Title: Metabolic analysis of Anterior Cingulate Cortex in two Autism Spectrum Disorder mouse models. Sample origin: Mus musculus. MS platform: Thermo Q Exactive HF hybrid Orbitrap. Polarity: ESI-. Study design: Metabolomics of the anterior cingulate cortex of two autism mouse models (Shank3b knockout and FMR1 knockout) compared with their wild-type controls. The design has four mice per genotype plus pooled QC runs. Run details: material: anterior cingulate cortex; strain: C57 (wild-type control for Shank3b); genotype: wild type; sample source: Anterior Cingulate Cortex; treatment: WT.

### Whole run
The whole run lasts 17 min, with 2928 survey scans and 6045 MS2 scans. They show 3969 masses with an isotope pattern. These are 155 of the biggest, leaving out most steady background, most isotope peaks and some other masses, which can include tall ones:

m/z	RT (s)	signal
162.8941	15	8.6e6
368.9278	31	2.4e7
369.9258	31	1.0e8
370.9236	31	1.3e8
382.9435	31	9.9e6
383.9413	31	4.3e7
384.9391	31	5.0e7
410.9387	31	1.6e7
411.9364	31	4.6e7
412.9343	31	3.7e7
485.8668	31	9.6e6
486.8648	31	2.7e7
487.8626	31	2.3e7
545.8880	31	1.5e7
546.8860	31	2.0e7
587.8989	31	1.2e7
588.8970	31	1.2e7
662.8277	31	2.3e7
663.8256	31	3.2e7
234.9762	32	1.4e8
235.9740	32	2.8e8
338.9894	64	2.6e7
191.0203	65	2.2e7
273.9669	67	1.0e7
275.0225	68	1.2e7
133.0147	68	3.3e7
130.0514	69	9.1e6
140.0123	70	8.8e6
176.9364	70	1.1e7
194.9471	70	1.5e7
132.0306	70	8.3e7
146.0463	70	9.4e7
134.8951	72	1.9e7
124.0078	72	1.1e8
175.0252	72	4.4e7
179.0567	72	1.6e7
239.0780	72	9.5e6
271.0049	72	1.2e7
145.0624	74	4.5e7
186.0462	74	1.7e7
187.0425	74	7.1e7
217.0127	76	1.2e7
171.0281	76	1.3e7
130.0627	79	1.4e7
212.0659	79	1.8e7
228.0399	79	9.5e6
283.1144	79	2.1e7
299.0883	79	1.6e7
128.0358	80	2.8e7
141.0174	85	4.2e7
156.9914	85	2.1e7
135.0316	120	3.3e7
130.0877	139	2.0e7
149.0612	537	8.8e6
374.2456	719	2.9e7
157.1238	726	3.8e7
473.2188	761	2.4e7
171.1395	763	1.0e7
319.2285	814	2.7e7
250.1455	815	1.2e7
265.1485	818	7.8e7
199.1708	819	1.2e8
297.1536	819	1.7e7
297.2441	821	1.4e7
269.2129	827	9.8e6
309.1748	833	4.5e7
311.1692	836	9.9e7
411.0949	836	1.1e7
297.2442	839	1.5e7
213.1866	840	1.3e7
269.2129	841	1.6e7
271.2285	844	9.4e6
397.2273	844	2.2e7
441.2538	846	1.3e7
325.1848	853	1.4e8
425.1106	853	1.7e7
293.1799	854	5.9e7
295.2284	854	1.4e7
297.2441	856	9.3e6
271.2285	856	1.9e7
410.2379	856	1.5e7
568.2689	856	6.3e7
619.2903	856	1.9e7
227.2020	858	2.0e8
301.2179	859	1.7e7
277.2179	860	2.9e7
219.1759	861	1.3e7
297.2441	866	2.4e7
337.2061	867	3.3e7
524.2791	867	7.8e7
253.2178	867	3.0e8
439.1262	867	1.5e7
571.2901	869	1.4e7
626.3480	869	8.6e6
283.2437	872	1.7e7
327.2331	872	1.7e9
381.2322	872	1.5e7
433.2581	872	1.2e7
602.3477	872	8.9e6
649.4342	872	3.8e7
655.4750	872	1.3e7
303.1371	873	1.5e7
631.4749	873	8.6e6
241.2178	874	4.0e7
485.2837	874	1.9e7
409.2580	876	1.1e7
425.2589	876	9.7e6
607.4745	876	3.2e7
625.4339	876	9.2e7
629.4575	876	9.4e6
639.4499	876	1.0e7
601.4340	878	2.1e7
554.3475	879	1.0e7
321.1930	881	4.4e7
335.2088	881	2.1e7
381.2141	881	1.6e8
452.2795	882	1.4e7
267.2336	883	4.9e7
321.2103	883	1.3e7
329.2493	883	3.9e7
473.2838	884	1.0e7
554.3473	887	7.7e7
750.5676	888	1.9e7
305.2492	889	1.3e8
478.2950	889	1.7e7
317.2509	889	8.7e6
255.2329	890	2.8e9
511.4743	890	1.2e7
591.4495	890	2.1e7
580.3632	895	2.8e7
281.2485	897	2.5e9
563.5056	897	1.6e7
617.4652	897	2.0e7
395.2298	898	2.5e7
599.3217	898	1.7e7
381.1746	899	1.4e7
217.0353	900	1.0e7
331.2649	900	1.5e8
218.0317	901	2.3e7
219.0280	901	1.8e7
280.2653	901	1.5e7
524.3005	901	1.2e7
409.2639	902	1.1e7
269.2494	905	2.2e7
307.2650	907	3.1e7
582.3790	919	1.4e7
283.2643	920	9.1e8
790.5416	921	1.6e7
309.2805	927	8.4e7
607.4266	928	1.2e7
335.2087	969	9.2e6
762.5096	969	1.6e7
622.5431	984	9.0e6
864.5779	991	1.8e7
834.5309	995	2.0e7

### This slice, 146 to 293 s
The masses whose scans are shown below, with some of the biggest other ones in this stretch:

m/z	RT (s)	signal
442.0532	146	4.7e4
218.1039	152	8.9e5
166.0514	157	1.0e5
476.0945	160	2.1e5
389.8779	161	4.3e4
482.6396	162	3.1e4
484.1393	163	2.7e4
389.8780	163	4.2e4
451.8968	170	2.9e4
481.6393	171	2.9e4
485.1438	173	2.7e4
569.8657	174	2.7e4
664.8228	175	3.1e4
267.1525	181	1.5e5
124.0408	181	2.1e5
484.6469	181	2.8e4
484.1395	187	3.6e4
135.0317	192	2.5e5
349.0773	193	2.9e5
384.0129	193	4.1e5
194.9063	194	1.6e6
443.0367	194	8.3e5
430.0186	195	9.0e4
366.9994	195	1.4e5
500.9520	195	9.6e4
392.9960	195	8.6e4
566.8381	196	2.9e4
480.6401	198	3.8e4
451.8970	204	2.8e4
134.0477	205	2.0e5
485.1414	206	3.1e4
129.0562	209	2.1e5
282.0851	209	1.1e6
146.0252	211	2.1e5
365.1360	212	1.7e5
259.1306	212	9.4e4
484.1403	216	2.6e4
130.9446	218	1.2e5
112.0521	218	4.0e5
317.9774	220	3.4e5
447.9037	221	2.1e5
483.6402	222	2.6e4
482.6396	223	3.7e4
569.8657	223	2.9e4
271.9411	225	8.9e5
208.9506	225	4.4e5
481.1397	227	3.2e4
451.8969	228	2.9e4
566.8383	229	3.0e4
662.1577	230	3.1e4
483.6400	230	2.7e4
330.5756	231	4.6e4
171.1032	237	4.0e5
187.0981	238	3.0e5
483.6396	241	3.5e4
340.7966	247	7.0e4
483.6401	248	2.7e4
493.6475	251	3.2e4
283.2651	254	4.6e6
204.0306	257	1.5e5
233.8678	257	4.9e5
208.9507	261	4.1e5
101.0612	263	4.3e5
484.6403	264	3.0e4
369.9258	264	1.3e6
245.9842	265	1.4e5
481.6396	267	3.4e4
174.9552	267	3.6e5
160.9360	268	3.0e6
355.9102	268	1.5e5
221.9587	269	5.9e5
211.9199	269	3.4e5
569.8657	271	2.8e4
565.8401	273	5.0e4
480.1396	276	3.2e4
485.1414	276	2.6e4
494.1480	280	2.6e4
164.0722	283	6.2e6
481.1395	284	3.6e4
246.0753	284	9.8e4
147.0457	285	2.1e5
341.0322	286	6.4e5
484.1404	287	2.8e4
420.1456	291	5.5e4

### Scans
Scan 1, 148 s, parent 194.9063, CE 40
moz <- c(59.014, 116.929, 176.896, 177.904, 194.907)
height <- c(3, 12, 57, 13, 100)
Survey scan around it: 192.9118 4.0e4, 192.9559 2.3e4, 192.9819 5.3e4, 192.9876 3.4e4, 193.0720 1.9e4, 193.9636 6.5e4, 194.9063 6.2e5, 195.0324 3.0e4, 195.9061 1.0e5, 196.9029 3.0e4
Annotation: Likely inorganic or metal-containing ion. Confidence 0.80.

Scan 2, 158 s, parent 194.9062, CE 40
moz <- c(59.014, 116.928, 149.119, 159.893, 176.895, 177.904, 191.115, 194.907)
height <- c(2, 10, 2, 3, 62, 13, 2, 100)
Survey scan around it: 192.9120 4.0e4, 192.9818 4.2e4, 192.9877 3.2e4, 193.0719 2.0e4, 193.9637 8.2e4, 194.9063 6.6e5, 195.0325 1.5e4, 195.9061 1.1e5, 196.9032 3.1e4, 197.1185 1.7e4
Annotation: Likely inorganic or metal-containing ion. Confidence 0.80.

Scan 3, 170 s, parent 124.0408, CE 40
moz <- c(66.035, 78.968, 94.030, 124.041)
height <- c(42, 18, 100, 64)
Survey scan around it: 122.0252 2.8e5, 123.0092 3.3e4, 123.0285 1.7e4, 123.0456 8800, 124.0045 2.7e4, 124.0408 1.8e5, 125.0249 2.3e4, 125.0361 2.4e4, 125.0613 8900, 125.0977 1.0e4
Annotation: Ion C6H6NO2-, likely [M-H]- of C6H7NO2; structure open. Confidence 0.97.
Annotated peaks: 124.041 precursor; 94.030 C5H4NO- loss of CH2O; 66.035 C4H4N- loss of C2H2O2
Chance of each structure for C6H7NO2 [M-H]-: 5-(hydroxymethyl)-1H-pyrrole-2-carbaldehyde, O=Cc1ccc(CO)[nH]1: 0.14; 4-(hydroxymethyl)-1H-pyrrole-2-carbaldehyde, O=Cc1cc(CO)c[nH]1: 0.14; 3-(hydroxymethyl)-1H-pyrrole-2-carbaldehyde, O=Cc1[nH]ccc1CO: 0.05; not listed: 0.67

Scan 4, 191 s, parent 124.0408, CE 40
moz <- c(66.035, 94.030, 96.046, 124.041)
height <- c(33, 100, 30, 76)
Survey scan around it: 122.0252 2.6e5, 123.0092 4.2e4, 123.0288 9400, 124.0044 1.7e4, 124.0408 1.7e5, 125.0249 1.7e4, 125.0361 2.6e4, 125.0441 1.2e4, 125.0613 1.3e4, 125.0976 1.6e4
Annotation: Ion C6H6NO2-, likely [M-H]- of C6H7NO2; structure open. Confidence 1.00. Likely class: Organooxygen compounds.
Annotated peaks: 124.041 precursor; 96.046 C5H6NO- loss of CO; 94.030 C5H4NO- loss of CH2O; 66.035 C4H4N- loss of C2H2O2
Chance of each structure for C6H7NO2 [M-H]-: 5-(hydroxymethyl)-1H-pyrrole-2-carbaldehyde, O=Cc1ccc(CO)[nH]1: 0.24; 4-(hydroxymethyl)-1H-pyrrole-2-carbaldehyde, O=Cc1cc(CO)c[nH]1: 0.13; 3-(hydroxymethyl)-1H-pyrrole-2-carbaldehyde, O=Cc1[nH]ccc1CO: 0.09; not listed: 0.54

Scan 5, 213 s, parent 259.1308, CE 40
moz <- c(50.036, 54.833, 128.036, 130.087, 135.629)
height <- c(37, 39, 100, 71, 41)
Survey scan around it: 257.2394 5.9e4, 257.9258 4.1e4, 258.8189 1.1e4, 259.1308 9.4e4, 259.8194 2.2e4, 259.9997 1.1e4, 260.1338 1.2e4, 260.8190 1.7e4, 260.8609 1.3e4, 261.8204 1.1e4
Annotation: Ion formula probably C11H19N2O5-. Confidence 0.90. Likely class: Carboxylic acids and derivatives.
Annotated peaks: 130.087 C6H12NO2-; 128.036 C5H6NO3-

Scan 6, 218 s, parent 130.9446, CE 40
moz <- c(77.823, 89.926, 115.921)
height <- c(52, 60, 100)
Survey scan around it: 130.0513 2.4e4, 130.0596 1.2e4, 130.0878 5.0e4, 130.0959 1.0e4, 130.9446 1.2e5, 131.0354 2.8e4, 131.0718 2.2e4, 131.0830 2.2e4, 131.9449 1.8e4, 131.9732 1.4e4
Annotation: Likely inorganic or metal-containing ion. This scan alone may not settle the call. Confidence 0.78.

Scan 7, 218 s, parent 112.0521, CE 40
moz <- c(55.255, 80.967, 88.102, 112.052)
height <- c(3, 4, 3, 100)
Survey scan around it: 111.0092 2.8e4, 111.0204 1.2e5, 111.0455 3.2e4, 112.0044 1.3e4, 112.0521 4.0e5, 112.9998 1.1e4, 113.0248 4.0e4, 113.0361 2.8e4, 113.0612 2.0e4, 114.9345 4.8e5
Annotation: Ion formula probably C4H6N3O-. This scan alone may not settle the call.

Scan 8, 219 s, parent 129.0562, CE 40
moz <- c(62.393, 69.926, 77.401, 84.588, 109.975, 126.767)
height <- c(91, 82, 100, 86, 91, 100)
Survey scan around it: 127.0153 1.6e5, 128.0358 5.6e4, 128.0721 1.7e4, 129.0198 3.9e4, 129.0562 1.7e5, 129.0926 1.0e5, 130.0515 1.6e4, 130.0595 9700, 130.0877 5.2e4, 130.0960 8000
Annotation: The ion is C6H9O3-. This scan alone may not settle the call. Some main peaks are unassigned, so the spectrum may be mixed.

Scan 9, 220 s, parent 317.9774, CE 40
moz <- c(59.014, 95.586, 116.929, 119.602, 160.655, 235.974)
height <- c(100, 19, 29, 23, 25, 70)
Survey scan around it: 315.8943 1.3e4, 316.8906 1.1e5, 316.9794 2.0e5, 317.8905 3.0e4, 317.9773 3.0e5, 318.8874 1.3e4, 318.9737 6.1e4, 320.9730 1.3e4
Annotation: Likely salt cluster ion: C6H11NO8PNaK-. Confidence 0.83.

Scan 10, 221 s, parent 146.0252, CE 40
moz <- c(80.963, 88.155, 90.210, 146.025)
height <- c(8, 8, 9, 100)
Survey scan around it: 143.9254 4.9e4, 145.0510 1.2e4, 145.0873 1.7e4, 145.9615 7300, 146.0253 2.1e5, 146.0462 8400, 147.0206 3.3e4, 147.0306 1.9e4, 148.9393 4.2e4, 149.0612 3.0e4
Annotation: Ion formula probably C8H4NO2-. This scan alone may not settle the call.

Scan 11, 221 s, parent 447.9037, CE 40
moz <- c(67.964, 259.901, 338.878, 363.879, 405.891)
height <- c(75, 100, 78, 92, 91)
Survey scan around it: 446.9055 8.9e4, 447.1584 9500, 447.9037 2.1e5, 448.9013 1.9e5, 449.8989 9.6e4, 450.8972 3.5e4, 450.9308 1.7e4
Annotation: Likely inorganic or metal-containing ion. Confidence 0.65.

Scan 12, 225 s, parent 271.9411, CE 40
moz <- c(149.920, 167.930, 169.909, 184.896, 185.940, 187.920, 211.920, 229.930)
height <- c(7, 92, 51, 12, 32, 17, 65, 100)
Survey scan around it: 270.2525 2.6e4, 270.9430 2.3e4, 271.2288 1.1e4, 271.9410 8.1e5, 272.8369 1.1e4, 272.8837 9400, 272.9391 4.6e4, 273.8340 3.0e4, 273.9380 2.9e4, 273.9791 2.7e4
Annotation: Likely inorganic or metal-containing ion. Confidence 0.80.

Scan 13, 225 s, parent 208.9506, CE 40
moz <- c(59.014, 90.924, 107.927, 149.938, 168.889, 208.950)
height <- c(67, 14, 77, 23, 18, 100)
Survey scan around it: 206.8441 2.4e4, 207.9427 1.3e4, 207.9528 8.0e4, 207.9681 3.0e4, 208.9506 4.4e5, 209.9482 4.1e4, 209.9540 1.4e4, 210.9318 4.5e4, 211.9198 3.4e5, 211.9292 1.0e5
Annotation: Likely inorganic or metal-containing ion. Confidence 0.80.

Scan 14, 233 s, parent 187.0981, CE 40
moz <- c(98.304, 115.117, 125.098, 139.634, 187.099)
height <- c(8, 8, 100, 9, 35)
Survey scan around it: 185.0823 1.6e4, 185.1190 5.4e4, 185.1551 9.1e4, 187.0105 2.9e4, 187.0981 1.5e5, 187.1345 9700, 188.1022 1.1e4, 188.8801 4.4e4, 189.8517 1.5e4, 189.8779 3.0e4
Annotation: The ion is C9H15O4-. Confidence 0.98. Likely class: Fatty Acyls. This scan alone may not settle the call.
Annotated peaks: 187.099 precursor; 125.098 C8H13O- loss of CH2O3

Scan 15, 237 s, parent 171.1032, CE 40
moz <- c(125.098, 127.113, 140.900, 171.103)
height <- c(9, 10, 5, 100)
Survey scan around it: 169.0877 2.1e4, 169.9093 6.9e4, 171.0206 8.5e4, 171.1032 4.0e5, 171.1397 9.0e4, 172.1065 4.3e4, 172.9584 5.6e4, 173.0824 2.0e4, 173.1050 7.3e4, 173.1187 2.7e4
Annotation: The ion is C9H15O3-. Confidence 0.99.
Annotated peaks: 171.103 precursor; 127.113 C8H15O- loss of CO2; 125.098 C8H13O- loss of CH2O2

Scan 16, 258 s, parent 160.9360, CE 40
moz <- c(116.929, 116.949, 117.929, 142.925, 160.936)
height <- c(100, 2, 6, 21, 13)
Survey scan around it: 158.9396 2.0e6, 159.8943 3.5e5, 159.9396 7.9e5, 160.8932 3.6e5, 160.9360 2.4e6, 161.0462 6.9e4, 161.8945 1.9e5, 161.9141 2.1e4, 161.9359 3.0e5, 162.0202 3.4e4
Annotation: Likely inorganic or metal-containing ion. Confidence 0.80.

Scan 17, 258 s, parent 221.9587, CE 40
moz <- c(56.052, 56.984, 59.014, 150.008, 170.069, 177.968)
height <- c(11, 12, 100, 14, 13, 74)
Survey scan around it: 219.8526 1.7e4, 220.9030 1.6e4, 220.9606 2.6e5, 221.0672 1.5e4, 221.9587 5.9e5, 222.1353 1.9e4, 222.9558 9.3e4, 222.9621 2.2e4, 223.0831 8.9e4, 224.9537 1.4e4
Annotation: Losses from the precursor: CO2 to 177.968.

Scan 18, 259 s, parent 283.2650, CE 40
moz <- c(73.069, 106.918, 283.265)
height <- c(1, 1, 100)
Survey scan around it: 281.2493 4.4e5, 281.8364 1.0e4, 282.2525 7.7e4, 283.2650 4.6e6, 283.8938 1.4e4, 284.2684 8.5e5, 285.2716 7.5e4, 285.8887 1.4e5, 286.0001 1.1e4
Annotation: The ion is C18H35O2-. This scan alone may not settle the call.

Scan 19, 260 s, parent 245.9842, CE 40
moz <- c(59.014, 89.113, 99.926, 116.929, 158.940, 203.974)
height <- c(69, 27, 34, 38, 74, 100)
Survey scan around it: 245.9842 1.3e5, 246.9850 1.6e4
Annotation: Likely inorganic or metal-containing ion. Confidence 0.80.

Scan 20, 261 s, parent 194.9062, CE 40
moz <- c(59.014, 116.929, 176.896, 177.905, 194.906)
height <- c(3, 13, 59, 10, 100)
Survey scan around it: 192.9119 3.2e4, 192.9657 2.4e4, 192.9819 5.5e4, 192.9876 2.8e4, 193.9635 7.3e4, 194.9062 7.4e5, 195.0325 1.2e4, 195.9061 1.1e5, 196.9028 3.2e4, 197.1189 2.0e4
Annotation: Likely inorganic or metal-containing ion. Confidence 0.80.

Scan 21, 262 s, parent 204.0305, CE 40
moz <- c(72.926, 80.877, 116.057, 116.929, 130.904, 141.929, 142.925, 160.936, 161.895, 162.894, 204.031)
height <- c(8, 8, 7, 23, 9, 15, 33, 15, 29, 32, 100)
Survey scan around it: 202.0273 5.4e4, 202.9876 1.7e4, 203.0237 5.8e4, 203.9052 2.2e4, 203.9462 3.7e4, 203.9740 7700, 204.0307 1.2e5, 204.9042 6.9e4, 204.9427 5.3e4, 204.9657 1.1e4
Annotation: Likely inorganic or metal-containing ion. Confidence 0.80.

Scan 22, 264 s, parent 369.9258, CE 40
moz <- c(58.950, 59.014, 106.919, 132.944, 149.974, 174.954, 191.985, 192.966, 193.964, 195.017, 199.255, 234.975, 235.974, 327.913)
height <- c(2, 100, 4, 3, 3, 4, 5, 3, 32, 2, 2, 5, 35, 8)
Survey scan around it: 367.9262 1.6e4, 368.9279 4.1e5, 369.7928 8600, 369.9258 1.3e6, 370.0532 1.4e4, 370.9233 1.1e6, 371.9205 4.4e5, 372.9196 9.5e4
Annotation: Likely inorganic or metal-containing ion. Confidence 0.80.

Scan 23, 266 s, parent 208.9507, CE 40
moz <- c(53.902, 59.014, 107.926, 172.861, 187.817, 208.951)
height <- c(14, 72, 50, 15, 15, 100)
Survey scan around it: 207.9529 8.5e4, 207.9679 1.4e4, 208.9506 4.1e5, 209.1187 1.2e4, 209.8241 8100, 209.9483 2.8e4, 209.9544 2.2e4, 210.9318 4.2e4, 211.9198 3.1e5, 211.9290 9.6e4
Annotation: Likely inorganic or metal-containing ion. Confidence 0.65.

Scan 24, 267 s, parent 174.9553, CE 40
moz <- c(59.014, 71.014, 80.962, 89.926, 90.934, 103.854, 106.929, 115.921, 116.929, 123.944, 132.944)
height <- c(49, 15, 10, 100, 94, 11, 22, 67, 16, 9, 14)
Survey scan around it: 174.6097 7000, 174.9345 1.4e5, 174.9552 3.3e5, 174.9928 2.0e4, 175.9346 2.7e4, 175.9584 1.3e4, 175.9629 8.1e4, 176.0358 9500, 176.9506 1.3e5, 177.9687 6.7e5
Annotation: Likely inorganic or metal-containing ion. Confidence 0.80.

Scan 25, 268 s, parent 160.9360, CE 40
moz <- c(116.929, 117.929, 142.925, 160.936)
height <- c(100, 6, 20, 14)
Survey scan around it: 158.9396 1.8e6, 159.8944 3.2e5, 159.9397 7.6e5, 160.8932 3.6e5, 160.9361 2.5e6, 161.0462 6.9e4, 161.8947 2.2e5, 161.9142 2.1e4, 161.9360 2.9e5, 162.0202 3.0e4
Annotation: Likely inorganic or metal-containing ion. Confidence 0.80.

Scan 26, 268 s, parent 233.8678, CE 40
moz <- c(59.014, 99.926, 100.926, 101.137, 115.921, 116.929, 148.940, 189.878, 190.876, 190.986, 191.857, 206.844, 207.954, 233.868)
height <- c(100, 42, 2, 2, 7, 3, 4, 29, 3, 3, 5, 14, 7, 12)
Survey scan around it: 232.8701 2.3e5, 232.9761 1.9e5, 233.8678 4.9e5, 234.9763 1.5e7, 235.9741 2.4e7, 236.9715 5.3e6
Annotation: Likely inorganic or metal-containing ion. Confidence 0.80.

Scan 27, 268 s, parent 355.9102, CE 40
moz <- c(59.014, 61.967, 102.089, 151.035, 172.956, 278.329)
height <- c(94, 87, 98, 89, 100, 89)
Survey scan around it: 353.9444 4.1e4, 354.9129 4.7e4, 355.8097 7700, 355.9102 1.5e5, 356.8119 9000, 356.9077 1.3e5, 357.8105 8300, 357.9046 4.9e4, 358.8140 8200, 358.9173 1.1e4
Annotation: Likely inorganic or metal-containing ion. This scan alone may not settle the call. Confidence 0.78.

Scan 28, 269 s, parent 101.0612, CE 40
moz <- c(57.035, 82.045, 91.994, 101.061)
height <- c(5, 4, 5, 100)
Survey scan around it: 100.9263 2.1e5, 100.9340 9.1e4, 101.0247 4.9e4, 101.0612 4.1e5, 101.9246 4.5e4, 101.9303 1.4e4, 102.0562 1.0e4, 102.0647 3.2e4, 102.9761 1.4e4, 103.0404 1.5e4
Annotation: Ion C5H9O2-, likely [M-H]- of C5H10O2; structure open.

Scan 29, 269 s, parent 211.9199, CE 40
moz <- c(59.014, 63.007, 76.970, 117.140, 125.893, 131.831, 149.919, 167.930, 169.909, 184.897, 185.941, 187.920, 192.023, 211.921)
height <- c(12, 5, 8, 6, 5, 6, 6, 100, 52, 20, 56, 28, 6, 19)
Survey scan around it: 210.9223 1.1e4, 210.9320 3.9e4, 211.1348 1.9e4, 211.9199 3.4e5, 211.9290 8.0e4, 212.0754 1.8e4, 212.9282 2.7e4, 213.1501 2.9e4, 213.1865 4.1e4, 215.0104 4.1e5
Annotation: Likely inorganic or metal-containing ion. Confidence 0.80.

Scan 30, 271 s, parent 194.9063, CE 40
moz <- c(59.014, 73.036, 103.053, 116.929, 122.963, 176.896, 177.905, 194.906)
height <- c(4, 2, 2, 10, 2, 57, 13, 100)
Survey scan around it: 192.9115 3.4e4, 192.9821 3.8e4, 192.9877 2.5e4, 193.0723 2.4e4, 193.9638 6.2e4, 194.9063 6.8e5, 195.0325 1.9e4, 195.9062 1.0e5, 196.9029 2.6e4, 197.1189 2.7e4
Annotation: Likely inorganic or metal-containing ion. Confidence 0.80.

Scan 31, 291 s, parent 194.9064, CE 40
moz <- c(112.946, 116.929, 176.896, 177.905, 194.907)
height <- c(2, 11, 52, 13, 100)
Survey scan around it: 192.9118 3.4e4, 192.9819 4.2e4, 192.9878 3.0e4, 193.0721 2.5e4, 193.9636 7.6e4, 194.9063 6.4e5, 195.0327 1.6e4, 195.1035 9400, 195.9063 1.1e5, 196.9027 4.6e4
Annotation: Likely inorganic or metal-containing ion. Confidence 0.80.

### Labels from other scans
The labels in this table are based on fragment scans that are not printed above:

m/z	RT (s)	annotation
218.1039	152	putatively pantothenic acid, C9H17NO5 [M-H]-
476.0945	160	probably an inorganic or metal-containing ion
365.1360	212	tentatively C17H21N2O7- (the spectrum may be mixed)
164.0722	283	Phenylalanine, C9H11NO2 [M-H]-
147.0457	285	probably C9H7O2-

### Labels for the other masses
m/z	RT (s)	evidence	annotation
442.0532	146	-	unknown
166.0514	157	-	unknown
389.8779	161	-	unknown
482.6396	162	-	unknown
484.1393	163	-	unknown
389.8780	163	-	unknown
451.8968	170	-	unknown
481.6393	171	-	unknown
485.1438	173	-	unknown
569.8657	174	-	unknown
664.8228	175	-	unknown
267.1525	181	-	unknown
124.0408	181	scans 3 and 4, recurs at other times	probably C6H7NO2 [M-H]- (perhaps background, or a peak's tail)
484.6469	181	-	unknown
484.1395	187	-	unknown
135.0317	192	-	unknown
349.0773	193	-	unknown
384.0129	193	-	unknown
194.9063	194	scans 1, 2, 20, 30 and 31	probably an inorganic or metal-containing ion
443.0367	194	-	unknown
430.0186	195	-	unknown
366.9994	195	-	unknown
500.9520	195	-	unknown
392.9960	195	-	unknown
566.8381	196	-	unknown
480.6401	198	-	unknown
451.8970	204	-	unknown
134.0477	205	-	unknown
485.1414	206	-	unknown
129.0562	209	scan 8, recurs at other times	probably C6H9O3- (the spectrum may be mixed) (perhaps background, or a peak's tail)
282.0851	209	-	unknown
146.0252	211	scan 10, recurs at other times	tentatively C8H4NO2- (perhaps background, or a peak's tail)
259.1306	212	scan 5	tentatively C11H19N2O5-
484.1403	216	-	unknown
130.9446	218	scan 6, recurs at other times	probably an inorganic or metal-containing ion (perhaps background, or a peak's tail)
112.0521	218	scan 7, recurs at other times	tentatively C4H6N3O- (perhaps background, or a peak's tail)
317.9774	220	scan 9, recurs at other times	probably a salt cluster ion (perhaps background, or a peak's tail)
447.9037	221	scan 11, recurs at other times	probably an inorganic or metal-containing ion (perhaps background, or a peak's tail)
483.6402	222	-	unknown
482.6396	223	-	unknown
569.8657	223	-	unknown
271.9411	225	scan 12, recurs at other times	probably an inorganic or metal-containing ion (perhaps background, or a peak's tail)
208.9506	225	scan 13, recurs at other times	probably an inorganic or metal-containing ion (perhaps background, or a peak's tail)
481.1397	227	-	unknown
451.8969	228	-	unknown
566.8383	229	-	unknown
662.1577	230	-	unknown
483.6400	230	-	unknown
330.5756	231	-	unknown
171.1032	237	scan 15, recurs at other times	C9H15O3- (perhaps background, or a peak's tail)
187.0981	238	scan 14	probably C9H15O4-
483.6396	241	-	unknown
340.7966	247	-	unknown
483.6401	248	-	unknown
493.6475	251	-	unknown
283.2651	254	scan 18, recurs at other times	probably C18H35O2- (perhaps background, or a peak's tail)
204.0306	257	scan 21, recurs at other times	probably an inorganic or metal-containing ion (perhaps background, or a peak's tail)
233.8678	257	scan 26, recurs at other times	probably an inorganic or metal-containing ion (perhaps background, or a peak's tail)
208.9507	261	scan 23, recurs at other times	probably an inorganic or metal-containing ion (perhaps background, or a peak's tail)
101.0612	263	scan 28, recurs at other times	probably C5H10O2 [M-H]- (perhaps background, or a peak's tail)
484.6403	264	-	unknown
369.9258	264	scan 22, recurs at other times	probably an inorganic or metal-containing ion (perhaps background, or a peak's tail)
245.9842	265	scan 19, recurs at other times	probably an inorganic or metal-containing ion (perhaps background, or a peak's tail)
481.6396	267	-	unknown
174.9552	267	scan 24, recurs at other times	probably an inorganic or metal-containing ion (perhaps background, or a peak's tail)
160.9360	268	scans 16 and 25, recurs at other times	probably an inorganic or metal-containing ion (perhaps background, or a peak's tail)
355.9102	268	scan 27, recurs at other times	probably an inorganic or metal-containing ion (perhaps background, or a peak's tail)
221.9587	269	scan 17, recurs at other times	unknown (perhaps background, or a peak's tail)
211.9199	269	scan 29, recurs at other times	probably an inorganic or metal-containing ion (perhaps background, or a peak's tail)
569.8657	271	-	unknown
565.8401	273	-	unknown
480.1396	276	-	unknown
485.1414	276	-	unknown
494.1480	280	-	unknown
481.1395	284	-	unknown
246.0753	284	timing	probably [M-H+CH3COONa]- of the molecule that gives 164.0722 (Phenylalanine)
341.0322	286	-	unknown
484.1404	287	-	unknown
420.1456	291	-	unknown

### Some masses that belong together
- At 283 s, 2 masses probably come from one molecule, Phenylalanine (C9H11NO2): 164.0722 [M-H]- and 246.0753 [M-H+CH3COONa]-.